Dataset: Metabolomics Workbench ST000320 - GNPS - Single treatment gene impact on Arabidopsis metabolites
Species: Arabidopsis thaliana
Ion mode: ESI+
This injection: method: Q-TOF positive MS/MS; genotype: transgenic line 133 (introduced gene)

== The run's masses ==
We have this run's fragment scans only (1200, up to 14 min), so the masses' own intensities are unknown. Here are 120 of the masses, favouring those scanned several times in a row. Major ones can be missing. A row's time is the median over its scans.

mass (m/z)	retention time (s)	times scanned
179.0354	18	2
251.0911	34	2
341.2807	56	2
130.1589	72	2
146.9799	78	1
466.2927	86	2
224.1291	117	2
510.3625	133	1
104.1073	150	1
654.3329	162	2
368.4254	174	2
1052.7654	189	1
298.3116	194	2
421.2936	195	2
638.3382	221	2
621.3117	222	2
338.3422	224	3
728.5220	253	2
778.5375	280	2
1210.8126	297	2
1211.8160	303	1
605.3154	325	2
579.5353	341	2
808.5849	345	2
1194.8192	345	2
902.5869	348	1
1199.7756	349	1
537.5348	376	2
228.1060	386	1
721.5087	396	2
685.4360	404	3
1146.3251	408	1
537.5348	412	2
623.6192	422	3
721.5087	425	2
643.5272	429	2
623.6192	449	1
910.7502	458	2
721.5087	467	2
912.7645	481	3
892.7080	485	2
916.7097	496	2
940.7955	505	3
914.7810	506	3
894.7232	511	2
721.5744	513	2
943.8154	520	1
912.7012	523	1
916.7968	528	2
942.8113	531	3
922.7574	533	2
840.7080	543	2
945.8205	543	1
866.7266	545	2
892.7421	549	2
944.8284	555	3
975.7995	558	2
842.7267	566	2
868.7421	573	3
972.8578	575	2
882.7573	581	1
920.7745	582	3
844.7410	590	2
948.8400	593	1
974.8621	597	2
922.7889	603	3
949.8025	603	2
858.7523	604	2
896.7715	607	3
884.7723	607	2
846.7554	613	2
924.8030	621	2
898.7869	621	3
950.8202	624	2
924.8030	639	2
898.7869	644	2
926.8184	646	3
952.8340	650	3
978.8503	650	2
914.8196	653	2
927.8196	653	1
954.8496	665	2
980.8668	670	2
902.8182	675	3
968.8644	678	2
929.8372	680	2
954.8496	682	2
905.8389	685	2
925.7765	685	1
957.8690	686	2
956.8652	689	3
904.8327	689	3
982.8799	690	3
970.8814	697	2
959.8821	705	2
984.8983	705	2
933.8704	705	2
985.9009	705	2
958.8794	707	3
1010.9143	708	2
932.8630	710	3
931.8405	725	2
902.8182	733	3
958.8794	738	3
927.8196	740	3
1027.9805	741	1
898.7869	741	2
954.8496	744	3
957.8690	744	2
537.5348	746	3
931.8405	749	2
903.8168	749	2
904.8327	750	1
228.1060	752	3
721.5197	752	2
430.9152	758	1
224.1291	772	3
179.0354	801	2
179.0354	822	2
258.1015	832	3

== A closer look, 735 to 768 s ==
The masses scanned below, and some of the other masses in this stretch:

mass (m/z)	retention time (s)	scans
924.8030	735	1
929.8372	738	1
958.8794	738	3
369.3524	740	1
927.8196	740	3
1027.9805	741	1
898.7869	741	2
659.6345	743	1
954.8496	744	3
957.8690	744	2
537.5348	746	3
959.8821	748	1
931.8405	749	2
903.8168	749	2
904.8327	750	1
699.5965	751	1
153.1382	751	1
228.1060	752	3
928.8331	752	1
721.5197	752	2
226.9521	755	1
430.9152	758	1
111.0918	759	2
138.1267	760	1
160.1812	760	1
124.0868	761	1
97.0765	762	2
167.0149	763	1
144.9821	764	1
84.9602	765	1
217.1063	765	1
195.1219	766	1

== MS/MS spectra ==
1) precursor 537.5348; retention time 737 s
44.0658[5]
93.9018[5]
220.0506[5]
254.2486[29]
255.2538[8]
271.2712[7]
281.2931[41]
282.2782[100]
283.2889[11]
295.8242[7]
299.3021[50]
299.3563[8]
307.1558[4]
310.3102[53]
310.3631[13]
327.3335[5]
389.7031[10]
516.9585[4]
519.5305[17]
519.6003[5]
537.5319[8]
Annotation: Best ion formula, uncertain: C34H69N2O2+. A better scan would help confirm this.

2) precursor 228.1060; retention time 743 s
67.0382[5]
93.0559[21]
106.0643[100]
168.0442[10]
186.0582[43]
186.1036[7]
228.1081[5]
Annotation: Best ion formula, uncertain: C11H18NO2S+. The call may need more than this one scan.
Peaks:
106.0643 C7H8N+ loss of C4H10O2S
186.0582 C8H12NO2S+ loss of C3H6

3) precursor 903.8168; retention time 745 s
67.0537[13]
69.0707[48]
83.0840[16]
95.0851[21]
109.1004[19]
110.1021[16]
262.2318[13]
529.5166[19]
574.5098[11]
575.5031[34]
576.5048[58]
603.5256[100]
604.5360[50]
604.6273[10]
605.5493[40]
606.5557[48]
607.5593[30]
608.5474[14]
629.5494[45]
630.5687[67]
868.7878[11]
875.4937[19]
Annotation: Best ion formula, uncertain: C57H108NO6+. What was isolated is the M+1 isotope of that ion.

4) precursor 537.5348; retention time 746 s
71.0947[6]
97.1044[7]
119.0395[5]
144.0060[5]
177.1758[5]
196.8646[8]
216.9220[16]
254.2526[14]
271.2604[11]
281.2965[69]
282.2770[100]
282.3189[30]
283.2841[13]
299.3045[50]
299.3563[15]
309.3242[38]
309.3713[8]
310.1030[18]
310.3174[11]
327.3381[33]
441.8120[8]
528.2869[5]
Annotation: Best ion formula, uncertain: C34H69N2O2+. A better scan would help confirm this.

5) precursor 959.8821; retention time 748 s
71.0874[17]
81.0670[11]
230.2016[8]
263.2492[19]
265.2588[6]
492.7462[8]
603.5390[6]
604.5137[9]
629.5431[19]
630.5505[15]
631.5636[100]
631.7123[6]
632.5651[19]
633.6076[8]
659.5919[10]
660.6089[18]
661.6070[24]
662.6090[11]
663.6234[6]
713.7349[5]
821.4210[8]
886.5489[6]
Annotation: Ion formula C61H116NO6+; adduct and structure open. What was isolated is the M+1 isotope of that ion.

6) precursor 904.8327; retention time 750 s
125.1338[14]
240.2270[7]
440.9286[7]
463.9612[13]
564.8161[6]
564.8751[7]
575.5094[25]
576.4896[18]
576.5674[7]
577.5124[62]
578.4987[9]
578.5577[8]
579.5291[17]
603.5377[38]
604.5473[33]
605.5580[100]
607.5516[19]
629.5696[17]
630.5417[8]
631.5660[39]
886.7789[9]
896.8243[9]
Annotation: Ion formula C57H110NO6+; adduct and structure open.

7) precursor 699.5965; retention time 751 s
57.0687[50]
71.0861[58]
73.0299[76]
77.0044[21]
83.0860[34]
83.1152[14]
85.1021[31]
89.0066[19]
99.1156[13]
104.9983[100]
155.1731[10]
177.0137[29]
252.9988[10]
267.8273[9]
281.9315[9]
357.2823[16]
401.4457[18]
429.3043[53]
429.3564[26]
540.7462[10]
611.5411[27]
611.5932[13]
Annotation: By mass alone: 83.0860 C6H11+, 71.0861 C5H11+. No formula scored well. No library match.

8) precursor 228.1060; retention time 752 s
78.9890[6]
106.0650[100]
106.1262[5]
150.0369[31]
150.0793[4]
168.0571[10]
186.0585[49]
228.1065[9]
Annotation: Ion C11H18NO2S+, likely [M+H]+ of C11H17NO2S; structure open. A better scan would help confirm this.
Peaks:
106.0650 C7H8N+ loss of C4H10O2S
150.0369 C8H8NS+
186.0585 C8H12NO2S+ loss of C3H6
228.1065 precursor
Chance of each structure for C11H17NO2S [M+H]+:
N-(2-propan-2-ylsulfonylethyl)aniline, CC(C)S(=O)(=O)CCNc1ccccc1, p=0.11
not listed, p=0.89

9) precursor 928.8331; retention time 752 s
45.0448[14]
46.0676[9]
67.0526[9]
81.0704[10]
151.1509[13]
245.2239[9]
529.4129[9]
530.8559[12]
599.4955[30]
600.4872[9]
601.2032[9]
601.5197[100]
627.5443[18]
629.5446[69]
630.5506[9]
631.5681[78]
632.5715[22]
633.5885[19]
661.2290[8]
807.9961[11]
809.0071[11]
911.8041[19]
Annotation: Level 3: TG 56:4 | C59H106O6 | [M+NH4]+. Sum composition; the individual chains are not resolved.
Peaks:
81.0704 C6H9+
601.5197 C39H69O4+
911.8041 C59H107O6+ loss of NH3

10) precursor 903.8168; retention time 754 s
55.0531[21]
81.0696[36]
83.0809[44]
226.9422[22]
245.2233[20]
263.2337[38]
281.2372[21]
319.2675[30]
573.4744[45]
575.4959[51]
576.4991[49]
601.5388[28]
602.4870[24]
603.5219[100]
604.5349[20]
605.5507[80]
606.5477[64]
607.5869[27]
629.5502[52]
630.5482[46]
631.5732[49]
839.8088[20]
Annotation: Best ion formula, uncertain: C57H108NO6+. What was isolated is the M+1 isotope of that ion.

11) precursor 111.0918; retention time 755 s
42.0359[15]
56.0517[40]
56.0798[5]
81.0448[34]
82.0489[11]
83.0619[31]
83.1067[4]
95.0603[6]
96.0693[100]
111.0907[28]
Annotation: Ion formula C6H11N2+; adduct and structure open.

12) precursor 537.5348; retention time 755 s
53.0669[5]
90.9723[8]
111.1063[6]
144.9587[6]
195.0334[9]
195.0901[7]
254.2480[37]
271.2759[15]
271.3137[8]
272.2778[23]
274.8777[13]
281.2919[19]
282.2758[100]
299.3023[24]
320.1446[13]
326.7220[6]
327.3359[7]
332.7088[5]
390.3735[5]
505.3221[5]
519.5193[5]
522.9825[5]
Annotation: Best ion formula, uncertain: C34H69N2O2+. A better scan would help confirm this. Much of the strong signal is not assigned to this ion.

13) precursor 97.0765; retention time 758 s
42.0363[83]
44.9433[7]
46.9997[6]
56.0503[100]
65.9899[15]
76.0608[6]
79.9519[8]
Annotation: Best ion formula, uncertain: C5H9N2+.
Peaks:
56.0503 C3H6N+ loss of C2H3N

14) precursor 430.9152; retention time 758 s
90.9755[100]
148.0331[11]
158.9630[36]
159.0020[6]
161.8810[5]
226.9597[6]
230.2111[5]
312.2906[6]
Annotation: Likely salt cluster ion.

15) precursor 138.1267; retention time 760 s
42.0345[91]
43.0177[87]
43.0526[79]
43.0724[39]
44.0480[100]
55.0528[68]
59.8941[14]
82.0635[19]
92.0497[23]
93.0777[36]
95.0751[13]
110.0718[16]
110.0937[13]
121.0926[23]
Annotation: Losses from the precursor: C4H8 to 82.0635. No formula scored well. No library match.

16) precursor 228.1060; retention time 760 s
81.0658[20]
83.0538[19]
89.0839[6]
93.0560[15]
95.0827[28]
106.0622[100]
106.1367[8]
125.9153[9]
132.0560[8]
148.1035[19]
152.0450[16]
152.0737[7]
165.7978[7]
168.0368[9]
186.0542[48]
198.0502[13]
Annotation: Best ion formula, uncertain: C11H18NO2S+. A better scan would help confirm this. Much of the strong signal is not assigned to this ion.

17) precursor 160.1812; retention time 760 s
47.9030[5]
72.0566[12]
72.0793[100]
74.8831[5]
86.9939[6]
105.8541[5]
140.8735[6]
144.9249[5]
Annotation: Best ion formula, uncertain: C8H22N3+.

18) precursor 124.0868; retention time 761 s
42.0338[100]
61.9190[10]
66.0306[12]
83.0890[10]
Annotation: Ion C6H10N3+, likely [M+H]+ of C6H9N3; structure open.
Peaks:
42.0338 C2H4N+ loss of C4H6N2
Chance of each structure for C6H9N3 [M+H]+:
2-amino-4,6-dimethylpyrimidine, Cc1cc(C)nc(N)n1, p=0.33
2,5-dimethylpyrimidin-4-amine, Cc1ncc(C)c(N)n1, p=0.09
not listed, p=0.58

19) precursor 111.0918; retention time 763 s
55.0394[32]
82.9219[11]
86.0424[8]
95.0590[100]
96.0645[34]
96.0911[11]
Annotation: Ion formula C6H11N2+; adduct and structure open.

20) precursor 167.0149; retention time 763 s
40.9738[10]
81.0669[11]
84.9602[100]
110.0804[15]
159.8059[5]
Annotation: Likely inorganic or metal-containing ion.

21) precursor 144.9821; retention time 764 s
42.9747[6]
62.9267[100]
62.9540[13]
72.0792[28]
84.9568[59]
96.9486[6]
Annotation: Likely inorganic or metal-containing ion. A better scan would help confirm this.

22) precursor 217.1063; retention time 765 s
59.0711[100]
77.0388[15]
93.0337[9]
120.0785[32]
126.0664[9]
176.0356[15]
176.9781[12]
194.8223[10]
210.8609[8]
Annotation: By mass alone: 77.0388 C6H5+. No formula scored well. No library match.

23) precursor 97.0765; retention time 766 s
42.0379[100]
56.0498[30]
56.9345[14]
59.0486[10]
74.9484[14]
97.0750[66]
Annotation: Best ion formula, uncertain: C5H9N2+. Much of the strong signal is not assigned to this ion.

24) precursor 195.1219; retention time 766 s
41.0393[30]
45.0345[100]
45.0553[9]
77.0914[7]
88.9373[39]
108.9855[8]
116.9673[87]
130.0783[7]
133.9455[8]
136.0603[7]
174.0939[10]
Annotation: Best ion formula, uncertain: C11H16NO2+. What was isolated is the M+1 isotope of that ion.

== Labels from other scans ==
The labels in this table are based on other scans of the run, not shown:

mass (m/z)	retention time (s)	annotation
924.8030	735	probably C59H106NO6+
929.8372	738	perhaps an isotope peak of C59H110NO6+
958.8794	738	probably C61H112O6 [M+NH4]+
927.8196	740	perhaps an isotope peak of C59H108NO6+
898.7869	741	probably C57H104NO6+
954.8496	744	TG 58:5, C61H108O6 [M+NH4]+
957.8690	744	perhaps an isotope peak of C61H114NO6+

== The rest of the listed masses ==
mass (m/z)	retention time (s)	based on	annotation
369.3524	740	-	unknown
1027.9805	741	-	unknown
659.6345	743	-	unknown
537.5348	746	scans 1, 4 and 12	tentatively C34H69N2O2+
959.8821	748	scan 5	perhaps an isotope peak of C61H116NO6+
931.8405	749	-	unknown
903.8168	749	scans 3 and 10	perhaps an isotope peak of C57H108NO6+
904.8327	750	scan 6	probably C57H110NO6+
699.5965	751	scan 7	unknown
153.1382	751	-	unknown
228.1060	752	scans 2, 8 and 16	probably C11H17NO2S [M+H]+
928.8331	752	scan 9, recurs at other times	TG 56:4, C59H106O6 [M+NH4]+ (perhaps background, or a peak's tail)
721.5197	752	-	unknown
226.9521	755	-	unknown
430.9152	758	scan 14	probably a salt cluster ion
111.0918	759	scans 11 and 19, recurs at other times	probably C6H11N2+ (perhaps background, or a peak's tail)
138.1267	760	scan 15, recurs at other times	unknown (perhaps background, or a peak's tail)
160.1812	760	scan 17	tentatively C8H22N3+
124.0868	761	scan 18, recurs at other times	probably C6H9N3 [M+H]+ (perhaps background, or a peak's tail)
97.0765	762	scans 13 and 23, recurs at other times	tentatively C5H9N2+ (perhaps background, or a peak's tail)
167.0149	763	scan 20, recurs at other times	probably an inorganic or metal-containing ion (perhaps background, or a peak's tail)
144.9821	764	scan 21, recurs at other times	probably an inorganic or metal-containing ion (perhaps background, or a peak's tail)
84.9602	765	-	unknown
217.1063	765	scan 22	unknown
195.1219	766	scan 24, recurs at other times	perhaps an isotope peak of C11H16NO2+ (perhaps background, or a peak's tail)